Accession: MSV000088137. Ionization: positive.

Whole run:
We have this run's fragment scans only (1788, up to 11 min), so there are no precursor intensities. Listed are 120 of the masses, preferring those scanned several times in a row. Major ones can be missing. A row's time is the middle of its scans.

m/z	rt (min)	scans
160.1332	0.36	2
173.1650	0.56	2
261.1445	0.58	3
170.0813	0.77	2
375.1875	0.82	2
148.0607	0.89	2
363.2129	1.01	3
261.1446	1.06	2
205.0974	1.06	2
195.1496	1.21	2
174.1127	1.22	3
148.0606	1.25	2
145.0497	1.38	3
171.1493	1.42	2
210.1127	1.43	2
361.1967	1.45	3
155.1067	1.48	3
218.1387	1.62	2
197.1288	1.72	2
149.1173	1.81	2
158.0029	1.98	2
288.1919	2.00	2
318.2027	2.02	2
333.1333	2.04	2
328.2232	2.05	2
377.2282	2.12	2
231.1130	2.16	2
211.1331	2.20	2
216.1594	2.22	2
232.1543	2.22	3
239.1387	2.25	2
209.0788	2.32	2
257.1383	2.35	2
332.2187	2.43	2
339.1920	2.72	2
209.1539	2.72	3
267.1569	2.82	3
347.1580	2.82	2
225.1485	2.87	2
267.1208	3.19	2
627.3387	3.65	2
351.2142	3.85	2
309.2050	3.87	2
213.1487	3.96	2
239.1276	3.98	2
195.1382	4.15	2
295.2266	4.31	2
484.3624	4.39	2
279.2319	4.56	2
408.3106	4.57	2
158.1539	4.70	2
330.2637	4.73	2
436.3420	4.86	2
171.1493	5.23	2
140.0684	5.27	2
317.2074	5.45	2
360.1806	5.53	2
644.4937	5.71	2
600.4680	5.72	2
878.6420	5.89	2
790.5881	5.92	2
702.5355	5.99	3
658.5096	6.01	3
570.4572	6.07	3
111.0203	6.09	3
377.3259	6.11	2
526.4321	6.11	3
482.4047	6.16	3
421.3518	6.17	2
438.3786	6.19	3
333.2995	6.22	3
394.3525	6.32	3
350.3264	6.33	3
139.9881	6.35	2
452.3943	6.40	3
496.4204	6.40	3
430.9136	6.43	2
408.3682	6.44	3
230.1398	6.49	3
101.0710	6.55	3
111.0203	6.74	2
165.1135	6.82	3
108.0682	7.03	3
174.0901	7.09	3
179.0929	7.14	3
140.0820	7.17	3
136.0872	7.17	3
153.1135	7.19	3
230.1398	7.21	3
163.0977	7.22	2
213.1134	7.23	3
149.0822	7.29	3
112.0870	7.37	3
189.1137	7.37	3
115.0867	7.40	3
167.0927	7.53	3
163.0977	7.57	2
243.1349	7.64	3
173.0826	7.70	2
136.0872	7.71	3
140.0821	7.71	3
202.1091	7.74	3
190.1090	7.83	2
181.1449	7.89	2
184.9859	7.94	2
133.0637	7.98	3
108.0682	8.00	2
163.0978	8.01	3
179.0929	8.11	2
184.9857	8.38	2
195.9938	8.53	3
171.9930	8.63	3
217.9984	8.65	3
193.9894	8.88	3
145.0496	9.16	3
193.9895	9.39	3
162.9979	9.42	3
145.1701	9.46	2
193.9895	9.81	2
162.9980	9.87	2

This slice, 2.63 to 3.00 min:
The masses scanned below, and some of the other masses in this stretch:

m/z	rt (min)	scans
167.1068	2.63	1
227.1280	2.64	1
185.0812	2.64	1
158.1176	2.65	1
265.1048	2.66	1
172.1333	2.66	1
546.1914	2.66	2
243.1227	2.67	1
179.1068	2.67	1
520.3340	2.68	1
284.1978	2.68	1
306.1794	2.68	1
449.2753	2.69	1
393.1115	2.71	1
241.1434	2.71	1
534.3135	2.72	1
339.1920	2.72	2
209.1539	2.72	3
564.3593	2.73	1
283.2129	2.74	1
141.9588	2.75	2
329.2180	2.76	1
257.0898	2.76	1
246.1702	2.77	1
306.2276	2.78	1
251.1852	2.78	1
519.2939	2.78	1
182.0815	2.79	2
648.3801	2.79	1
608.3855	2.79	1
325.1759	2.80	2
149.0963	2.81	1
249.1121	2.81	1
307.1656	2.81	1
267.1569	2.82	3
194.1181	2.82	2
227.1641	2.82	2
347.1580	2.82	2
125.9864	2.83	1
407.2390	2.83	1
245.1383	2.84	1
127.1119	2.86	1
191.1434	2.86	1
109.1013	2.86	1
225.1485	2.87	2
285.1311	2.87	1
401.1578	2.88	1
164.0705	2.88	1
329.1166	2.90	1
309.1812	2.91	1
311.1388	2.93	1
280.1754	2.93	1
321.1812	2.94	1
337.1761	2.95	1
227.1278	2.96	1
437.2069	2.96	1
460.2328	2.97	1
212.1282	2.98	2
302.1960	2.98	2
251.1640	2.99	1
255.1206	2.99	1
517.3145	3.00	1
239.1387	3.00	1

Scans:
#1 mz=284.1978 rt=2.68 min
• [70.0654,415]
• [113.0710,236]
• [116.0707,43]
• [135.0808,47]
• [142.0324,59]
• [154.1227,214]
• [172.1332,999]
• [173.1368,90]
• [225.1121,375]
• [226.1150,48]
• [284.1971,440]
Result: Best ion formula, uncertain: C14H26N3O3+. Confidence 0.77.
Annotated peaks:
70.0654: C4H8N+
113.0710: C5H9N2O+
116.0707: C5H10NO2+
135.0808: C9H11O+
154.1227: C9H16NO+
172.1332: C9H18NO2+
284.1971: C14H26N3O3+ precursor

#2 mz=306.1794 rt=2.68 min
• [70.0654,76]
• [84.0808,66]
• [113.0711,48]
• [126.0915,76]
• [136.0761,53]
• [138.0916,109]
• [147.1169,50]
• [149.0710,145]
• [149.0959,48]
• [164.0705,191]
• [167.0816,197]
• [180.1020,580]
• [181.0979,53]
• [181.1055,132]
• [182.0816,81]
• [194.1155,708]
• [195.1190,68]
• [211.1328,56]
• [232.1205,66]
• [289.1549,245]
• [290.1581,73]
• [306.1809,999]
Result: Small ions: 167.0816 C8H11N2O2+, 147.1169 C11H15+, 138.0916 C8H12NO+, 136.0761 C8H10NO+, 126.0915 C7H12NO+, 113.0711 C5H9N2O+, 84.0808 C5H10N+, 70.0654 C4H8N+.

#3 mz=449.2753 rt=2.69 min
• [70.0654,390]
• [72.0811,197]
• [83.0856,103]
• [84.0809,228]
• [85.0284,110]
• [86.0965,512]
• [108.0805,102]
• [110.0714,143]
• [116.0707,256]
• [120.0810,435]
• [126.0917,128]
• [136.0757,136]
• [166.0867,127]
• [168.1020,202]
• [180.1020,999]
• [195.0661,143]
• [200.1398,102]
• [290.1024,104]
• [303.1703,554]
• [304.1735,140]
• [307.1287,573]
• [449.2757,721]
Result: Best ion formula, uncertain: C23H37N4O5+. Confidence 0.53.
Annotated peaks:
70.0654: C4H8N+
72.0811: C4H10N+
83.0856: C6H11+
84.0809: C5H10N+
85.0284: C4H5O2+
86.0965: C5H12N+
108.0805: C7H10N+
110.0714: C5H8N3+
116.0707: C5H10NO2+
120.0810: C8H10N+
126.0917: C7H12NO+
136.0757: C8H10NO+
166.0867: C9H12NO2+
168.1020: C9H14NO2+
180.1020: C10H14NO2+
200.1398: C9H18N3O2+
290.1024: C15H16NO5+
303.1703: C17H23N2O3+
307.1287: C15H19N2O5+
449.2757: C23H37N4O5+ precursor
Ranked candidates for C23H36N4O5 [M+H]+:
COC(=O)C(Cc1ccccc1)NC(=O)C(NC(=O)CNC(=O)C(N)CC(C)C)C(C)C, p=10%
not listed, p=90%

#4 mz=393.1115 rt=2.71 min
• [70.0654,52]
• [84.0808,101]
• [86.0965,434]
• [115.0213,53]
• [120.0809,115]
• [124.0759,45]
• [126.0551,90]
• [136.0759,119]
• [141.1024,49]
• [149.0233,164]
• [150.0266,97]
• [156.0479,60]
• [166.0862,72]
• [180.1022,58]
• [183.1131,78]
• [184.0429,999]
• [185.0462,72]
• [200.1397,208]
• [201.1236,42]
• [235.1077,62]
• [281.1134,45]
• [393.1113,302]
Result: Best ion formula, uncertain: C18H21N2O6S+. Confidence 0.68.
Annotated peaks:
70.0654: C4H8N+
84.0808: C5H10N+
86.0965: C5H12N+
115.0213: C5H7OS+
120.0809: C8H10N+
124.0759: C7H10NO+
126.0551: C6H8NO2+
136.0759: C8H10NO+
141.1024: C7H13N2O+
149.0233: C8H5O3+
156.0479: C7H10NOS+
166.0862: C9H12NO2+
180.1022: C10H14NO2+
183.1131: C9H15N2O2+
184.0429: C8H10NO2S+
235.1077: C12H15N2O3+
281.1134: C13H17N2O5+
393.1113: C18H21N2O6S+ precursor

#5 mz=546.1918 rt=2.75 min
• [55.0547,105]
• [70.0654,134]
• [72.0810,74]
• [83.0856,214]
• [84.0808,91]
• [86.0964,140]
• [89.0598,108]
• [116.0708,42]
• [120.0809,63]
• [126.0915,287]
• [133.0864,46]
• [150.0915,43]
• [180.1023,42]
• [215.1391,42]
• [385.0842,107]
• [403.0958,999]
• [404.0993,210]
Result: Small ions: 126.0915 C7H12NO+, 120.0809 C8H10N+, 89.0598 C4H9O2+, 86.0964 C5H12N+, 84.0808 C5H10N+, 83.0856 C6H11+, 72.0810 C4H10N+, 70.0654 C4H8N+, 55.0547 C4H7+.

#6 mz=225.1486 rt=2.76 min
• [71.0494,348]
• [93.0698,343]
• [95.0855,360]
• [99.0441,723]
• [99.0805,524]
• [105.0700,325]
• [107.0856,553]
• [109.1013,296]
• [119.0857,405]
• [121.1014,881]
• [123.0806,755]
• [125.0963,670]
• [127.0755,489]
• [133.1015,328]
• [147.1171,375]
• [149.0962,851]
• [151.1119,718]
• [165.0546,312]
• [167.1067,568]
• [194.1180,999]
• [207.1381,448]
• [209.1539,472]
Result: C13H21O3+; most likely C13H20O3 as [M+H]+. No structure assigned. Confidence 0.83.
Annotated peaks:
71.0494: C4H7O+
93.0698: C7H9+
95.0855: C7H11+
99.0441: C5H7O2+
99.0805: C6H11O+
105.0700: C8H9+
107.0856: C8H11+
109.1013: C8H13+
119.0857: C9H11+
121.1014: C9H13+
123.0806: C8H11O+
125.0963: C8H13O+
127.0755: C7H11O2+ (loss of C6H10O)
133.1015: C10H13+ (loss of C3H8O3)
147.1171: C11H15+ (loss of C2H6O3)
149.0962: C10H13O+ (loss of C3H8O2)
151.1119: C10H15O+ (loss of C3H6O2)
167.1067: C10H15O2+ (loss of C3H6O)
207.1381: C13H19O2+ (loss of H2O)

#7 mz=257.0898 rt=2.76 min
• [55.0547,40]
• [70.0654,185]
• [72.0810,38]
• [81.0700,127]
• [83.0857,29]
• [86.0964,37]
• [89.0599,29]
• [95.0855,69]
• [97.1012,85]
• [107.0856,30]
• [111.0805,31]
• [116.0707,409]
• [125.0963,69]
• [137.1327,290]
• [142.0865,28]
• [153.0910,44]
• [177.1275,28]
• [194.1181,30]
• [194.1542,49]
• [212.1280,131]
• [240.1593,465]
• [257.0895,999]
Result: Composition C12H14N2NaO3+; not identified further. Another ion of the same compound would help confirm this.

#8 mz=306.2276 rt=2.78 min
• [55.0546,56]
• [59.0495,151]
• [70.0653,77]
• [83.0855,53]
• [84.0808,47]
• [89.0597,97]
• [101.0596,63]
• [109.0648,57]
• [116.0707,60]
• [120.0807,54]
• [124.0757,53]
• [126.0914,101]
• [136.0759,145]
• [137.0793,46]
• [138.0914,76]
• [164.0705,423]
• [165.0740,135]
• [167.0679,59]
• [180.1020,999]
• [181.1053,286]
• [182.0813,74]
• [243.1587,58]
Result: Best ion formula, uncertain: C15H32NO5+. This scan alone may not settle the call. Some main peaks are unassigned, so the spectrum may be mixed.

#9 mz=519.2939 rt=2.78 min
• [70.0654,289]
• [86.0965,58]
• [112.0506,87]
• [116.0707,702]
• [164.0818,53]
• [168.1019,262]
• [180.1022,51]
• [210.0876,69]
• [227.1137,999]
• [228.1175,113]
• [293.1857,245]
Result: Small ions: 116.0707 C5H10NO2+, 112.0506 C4H6N3O+, 86.0965 C5H12N+, 70.0654 C4H8N+. Commonly read as 70.0654 (proline immonium), though other structures fit.

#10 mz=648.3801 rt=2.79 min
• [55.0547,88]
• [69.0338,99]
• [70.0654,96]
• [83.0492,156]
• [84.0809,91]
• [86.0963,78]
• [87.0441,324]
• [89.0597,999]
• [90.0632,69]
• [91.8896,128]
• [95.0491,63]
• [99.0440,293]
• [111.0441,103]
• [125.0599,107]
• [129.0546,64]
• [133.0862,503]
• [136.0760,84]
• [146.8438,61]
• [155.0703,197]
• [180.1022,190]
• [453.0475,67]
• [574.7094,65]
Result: C28H58NO15+; most likely C28H54O15 as [M+NH4]+. No structure assigned. Confidence 0.80.
Annotated peaks:
55.0547: C4H7+
69.0338: C4H5O+
83.0492: C5H7O+
87.0441: C4H7O2+
89.0597: C4H9O2+
95.0491: C6H7O+
99.0440: C5H7O2+
111.0441: C6H7O2+
125.0599: C7H9O2+
129.0546: C6H9O3+
133.0862: C6H13O3+
155.0703: C8H11O3+
180.1022: C10H14NO2+

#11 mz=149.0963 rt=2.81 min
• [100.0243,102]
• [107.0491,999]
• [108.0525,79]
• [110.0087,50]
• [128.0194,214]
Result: Composition C10H13O+; not identified further. Confidence 1.00.
Annotated peaks:
107.0491: C7H7O+ (loss of C3H6)

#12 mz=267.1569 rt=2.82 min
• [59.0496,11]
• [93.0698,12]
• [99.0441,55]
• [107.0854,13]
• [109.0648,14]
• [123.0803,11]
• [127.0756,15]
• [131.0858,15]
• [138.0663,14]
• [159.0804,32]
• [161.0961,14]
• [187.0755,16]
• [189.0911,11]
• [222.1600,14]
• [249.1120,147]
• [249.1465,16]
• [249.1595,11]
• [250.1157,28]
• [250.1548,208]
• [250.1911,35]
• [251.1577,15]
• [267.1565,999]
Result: Best ion formula, uncertain: C13H24NaO4+. Confidence 0.67.
Annotated peaks:
59.0496: C3H7O+
93.0698: C7H9+
99.0441: C5H7O2+
107.0854: C8H11+
109.0648: C7H9O+
123.0803: C8H11O+
127.0756: C7H11O2+
131.0858: C10H11+
161.0961: C11H13O+
249.1465: C13H22NaO3+ (loss of H2O)
267.1565: C13H24NaO4+ precursor

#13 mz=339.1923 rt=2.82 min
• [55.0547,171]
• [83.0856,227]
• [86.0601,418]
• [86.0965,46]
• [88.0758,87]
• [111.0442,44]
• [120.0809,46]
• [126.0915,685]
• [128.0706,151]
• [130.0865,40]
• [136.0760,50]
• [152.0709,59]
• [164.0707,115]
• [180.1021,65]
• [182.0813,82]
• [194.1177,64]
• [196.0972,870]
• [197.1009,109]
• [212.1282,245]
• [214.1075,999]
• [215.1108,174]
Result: Best ion formula, uncertain: C17H27N2O5+. Another ion of the same compound would help confirm this. Confidence 0.68.
Annotated peaks:
55.0547: C4H7+
83.0856: C6H11+
86.0601: C4H8NO+
86.0965: C5H12N+
88.0758: C4H10NO+
111.0442: C6H7O2+
120.0809: C8H10N+
126.0915: C7H12NO+
128.0706: C6H10NO2+
130.0865: C6H12NO2+
136.0760: C8H10NO+
152.0709: C8H10NO2+
164.0707: C9H10NO2+
180.1021: C10H14NO2+
182.0813: C9H12NO3+
194.1177: C11H16NO2+
196.0972: C10H14NO3+
212.1282: C11H18NO3+
214.1075: C10H16NO4+

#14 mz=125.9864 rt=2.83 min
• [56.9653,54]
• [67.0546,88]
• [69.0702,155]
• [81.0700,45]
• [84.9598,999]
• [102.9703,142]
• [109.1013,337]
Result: Probably not a sample metabolite as such: calcium adduct ion, CaC3H4NO2+. Confidence 0.79.

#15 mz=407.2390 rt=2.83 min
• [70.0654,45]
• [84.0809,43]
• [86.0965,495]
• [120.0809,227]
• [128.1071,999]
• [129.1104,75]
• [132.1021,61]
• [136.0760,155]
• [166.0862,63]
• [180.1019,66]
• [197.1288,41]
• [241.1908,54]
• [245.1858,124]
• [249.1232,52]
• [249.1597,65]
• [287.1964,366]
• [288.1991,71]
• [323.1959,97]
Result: Precursor loses C6H10O5 to 245.1858. Small ions: 136.0760 C8H10NO+, 132.1021 C6H14NO2+, 128.1071 C7H14NO+, 120.0809 C8H10N+, 86.0965 C5H12N+. Commonly read as 136.0760 (tyrosine immonium), 120.0809 (phenylalanine immonium), 86.0965 (leucine or isoleucine immonium), though other structures fit. Ranked ion formulas (unconfirmed): C18H35N2O8+, score 0.48.

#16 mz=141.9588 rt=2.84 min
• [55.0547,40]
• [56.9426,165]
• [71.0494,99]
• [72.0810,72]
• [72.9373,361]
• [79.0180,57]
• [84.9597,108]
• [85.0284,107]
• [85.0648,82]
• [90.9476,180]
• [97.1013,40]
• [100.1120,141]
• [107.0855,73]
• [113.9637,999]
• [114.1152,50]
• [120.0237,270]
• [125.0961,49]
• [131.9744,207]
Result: Reads as inorganic or metal-containing ion. Confidence 0.80.

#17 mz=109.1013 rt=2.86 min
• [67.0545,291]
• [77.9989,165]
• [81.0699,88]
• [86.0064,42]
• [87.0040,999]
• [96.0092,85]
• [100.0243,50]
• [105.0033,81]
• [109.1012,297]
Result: Composition C8H13+; not identified further. This scan alone may not settle the call. Some main peaks are unassigned, so the spectrum may be mixed.

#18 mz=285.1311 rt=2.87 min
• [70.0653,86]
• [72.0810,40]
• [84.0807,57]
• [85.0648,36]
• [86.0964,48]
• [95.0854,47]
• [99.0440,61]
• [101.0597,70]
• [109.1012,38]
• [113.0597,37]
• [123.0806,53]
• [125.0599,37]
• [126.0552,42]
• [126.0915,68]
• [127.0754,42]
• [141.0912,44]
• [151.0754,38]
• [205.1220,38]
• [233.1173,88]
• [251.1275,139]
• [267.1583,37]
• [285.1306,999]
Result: Small ions: 141.0912 C8H13O2+, 127.0754 C7H11O2+, 126.0915 C7H12NO+, 126.0552 C6H8NO2+, 123.0806 C8H11O+, 113.0597 C6H9O2+, 109.1012 C8H13+, 101.0597 C5H9O2+, 99.0440 C5H7O2+, 95.0854 C7H11+, 86.0964 C5H12N+, 85.0648 C5H9O+, 84.0807 C5H10N+, 72.0810 C4H10N+, 70.0653 C4H8N+. Commonly read as 86.0964 (leucine or isoleucine immonium), 84.0807 (lysine or pipecolate immonium), 70.0653 (proline immonium), though other structures fit.

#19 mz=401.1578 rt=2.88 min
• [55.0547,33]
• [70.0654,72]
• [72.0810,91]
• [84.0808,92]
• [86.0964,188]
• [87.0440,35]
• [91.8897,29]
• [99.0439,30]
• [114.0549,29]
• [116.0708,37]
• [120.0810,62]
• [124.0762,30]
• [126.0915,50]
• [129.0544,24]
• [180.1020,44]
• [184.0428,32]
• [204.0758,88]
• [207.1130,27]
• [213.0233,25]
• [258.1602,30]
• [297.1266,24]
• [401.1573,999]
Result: Small ions: 126.0915 C7H12NO+, 124.0762 C7H10NO+, 120.0810 C8H10N+, 116.0708 C5H10NO2+, 114.0549 C5H8NO2+, 87.0440 C4H7O2+, 86.0964 C5H12N+, 84.0808 C5H10N+, 72.0810 C4H10N+, 70.0654 C4H8N+, 55.0547 C4H7+. Commonly read as 120.0810 (phenylalanine immonium), 86.0964 (leucine or isoleucine immonium), 84.0808 (lysine or pipecolate immonium), though other structures fit.

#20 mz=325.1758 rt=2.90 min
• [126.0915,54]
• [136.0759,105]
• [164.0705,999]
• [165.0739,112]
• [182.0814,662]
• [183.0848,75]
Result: Best ion formula, uncertain: C16H25N2O5+. Another ion of the same compound would help confirm this. Confidence 0.80.
Annotated peaks:
126.0915: C7H12NO+
136.0759: C8H10NO+
164.0705: C9H10NO2+
182.0814: C9H12NO3+

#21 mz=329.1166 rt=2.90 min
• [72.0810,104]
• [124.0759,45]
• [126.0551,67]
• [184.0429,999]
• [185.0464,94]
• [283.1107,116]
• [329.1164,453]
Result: Best ion formula, uncertain: C14H21N2O5S+. Confidence 0.62.
Annotated peaks:
72.0810: C4H10N+
124.0759: C7H10NO+
126.0551: C6H8NO2+
184.0429: C8H10NO2S+
283.1107: C13H19N2O3S+ (loss of CH2O2)
329.1164: C14H21N2O5S+ precursor

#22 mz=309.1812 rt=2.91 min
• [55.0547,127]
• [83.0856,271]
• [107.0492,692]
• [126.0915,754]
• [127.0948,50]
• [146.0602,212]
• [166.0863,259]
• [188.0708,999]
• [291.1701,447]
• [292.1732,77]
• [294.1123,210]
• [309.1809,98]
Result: Composition C16H25N2O4+; not identified further. This scan alone may not settle the call. Confidence 0.93.
Annotated peaks:
55.0547: C4H7+
83.0856: C6H11+
107.0492: C7H7O+
126.0915: C7H12NO+
146.0602: C9H8NO+
166.0863: C9H12NO2+
291.1701: C16H23N2O3+ (loss of H2O)
309.1809: C16H25N2O4+ precursor

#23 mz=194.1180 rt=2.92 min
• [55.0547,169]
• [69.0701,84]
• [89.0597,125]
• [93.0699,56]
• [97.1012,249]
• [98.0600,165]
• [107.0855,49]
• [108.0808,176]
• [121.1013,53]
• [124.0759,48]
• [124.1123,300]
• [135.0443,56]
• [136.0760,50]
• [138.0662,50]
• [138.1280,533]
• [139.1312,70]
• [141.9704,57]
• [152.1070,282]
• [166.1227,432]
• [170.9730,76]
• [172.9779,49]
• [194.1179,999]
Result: Best ion formula, uncertain: C11H16NO2+. This scan alone may not settle the call. Confidence 0.89.
Annotated peaks:
55.0547: C4H7+
69.0701: C5H9+
93.0699: C7H9+
97.1012: C7H13+ (loss of C4H3NO2)
98.0600: C5H8NO+ (loss of C6H8O)
107.0855: C8H11+ (loss of C3H5NO2)
108.0808: C7H10N+ (loss of C4H6O2)
121.1013: C9H13+ (loss of C2H3NO2)
124.0759: C7H10NO+ (loss of C4H6O)
124.1123: C8H14N+ (loss of C3H2O2)
135.0443: C8H7O2+ (loss of C3H9N)
136.0760: C8H10NO+ (loss of C3H6O)
138.1280: C9H16N+ (loss of C2O2)
152.1070: C9H14NO+ (loss of C2H2O)
166.1227: C10H16NO+ (loss of CO)
194.1179: C11H16NO2+ precursor

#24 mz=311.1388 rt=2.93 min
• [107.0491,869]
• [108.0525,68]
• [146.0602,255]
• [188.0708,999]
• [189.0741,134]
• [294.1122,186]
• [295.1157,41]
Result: Level 3: C18H18N2O3 | [M+H]+ | O=C(O)C(Cc1c[nH]c2ccccc12)NCc1ccccc1O or isomer.
Annotated peaks:
107.0491: C7H7O+
146.0602: C9H8NO+
188.0708: C11H10NO2+
294.1122: C18H16NO3+ (loss of NH3)

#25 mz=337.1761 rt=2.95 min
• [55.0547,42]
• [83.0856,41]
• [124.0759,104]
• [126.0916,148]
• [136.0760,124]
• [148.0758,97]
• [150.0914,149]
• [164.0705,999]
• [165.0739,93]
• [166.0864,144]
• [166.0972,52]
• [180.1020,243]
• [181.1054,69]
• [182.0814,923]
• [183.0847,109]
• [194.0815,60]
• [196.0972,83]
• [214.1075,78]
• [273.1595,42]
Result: C17H25N2O5+; most likely C17H24N2O5 as [M+H]+. No structure assigned. This scan alone may not settle the call. Confidence 0.75.
Annotated peaks:
55.0547: C4H7+
83.0856: C6H11+
124.0759: C7H10NO+
126.0916: C7H12NO+
136.0760: C8H10NO+
148.0758: C9H10NO+
150.0914: C9H12NO+
164.0705: C9H10NO2+
166.0864: C9H12NO2+
180.1020: C10H14NO2+
182.0814: C9H12NO3+
194.0815: C10H12NO3+
196.0972: C10H14NO3+
214.1075: C10H16NO4+
273.1595: C16H21N2O2+ (loss of CH2O2 + H2O)

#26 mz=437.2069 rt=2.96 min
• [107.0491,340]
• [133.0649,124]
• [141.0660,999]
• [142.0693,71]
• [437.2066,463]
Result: Ranked ion formulas (unconfirmed): C25H29N2O5+, score 0.90. If right, neutral C25H28N2O5, [M+H]+. If C25H29N2O5+: fragment formulas: 141.0660 C6H9N2O2+, 133.0649 C9H9O+, 107.0491 C7H7O+.

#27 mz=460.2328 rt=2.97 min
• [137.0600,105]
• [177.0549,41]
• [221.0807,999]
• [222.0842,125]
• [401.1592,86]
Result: Best ion formula, uncertain: C25H34NO7+. Confidence 0.66.
Annotated peaks:
137.0600: C8H9O2+
177.0549: C10H9O3+
221.0807: C12H13O4+
401.1592: C22H25O7+ (loss of C3H9N)
Ranked candidates for C25H34NO7 [M]+:
COc1cc(CC(CO)Oc2ccc(C=CC(=O)OCC[N+](C)(C)C)cc2OC)ccc1O (in silico), p=11%
not listed, p=89%

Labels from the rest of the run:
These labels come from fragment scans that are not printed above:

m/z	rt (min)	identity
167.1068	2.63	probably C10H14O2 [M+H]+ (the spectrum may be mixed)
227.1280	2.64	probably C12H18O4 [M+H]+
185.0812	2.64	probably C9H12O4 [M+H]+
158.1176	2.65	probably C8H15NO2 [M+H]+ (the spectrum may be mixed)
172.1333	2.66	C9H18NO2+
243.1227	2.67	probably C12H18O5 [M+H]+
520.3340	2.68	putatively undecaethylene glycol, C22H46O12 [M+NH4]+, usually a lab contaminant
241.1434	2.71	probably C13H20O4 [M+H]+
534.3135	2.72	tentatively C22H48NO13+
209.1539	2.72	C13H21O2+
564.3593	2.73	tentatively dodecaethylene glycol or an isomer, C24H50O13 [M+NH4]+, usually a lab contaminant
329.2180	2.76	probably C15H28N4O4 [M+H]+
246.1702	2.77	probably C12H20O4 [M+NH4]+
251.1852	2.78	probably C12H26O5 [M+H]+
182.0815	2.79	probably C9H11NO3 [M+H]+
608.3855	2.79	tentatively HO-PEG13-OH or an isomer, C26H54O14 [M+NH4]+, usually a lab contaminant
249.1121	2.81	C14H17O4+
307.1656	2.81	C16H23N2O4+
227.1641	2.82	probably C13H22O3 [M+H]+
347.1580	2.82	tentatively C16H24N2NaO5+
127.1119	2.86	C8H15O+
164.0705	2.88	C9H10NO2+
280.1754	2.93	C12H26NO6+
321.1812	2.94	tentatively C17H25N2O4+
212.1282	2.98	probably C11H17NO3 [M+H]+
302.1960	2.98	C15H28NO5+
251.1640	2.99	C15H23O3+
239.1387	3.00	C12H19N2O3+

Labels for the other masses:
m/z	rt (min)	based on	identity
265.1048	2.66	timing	probably [M+Na]+ of the molecule that gives 243.1227 (C12H18O5)
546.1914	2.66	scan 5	unassigned
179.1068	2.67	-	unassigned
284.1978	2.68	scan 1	tentatively C14H26N3O3+
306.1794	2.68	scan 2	unassigned
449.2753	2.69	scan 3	tentatively C23H37N4O5+
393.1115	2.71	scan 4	tentatively C18H21N2O6S+
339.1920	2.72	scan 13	tentatively C17H27N2O5+
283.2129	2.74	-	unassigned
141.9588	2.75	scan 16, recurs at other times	probably an inorganic or metal-containing ion (perhaps background, or a peak's tail)
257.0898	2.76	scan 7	probably C12H14N2NaO3+
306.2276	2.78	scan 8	tentatively C15H32NO5+ (the spectrum may be mixed)
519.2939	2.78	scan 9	unassigned
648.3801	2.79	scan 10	probably C28H54O15 [M+NH4]+
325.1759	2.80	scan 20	tentatively C16H25N2O5+
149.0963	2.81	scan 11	C10H13O+
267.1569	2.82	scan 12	tentatively C13H24NaO4+
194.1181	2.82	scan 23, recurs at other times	tentatively C11H16NO2+ (perhaps background, or a peak's tail)
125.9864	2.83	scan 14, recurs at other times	probably a calcium adduct ion (perhaps background, or a peak's tail)
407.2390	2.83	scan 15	unassigned
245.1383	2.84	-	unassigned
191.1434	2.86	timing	probably [M+H-2H2O]+ of the molecule that gives 227.1641 (C13H22O3)
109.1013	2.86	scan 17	probably C8H13+ (the spectrum may be mixed)
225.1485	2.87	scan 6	probably C13H20O3 [M+H]+
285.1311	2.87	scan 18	unassigned
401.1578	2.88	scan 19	unassigned
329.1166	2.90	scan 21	tentatively C14H21N2O5S+
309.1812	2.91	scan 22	probably C16H25N2O4+
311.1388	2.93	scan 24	tentatively O=C(O)C(Cc1c[nH]c2ccccc12)NCc1ccccc1O or an isomer, C18H18N2O3 [M+H]+
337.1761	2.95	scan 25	probably C17H24N2O5 [M+H]+
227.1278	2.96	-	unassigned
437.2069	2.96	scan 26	unassigned
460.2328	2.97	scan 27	tentatively C25H34NO7+
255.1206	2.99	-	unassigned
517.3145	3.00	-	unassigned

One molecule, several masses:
- At 2.67 min, 2 masses probably come from one molecule, C12H18O5: 243.1227 [M+H]+ and 265.1048 [M+Na]+.
- At 2.82 min, 2 masses probably come from one molecule, C13H22O3: 227.1641 [M+H]+ and 191.1434 [M+H-2H2O]+.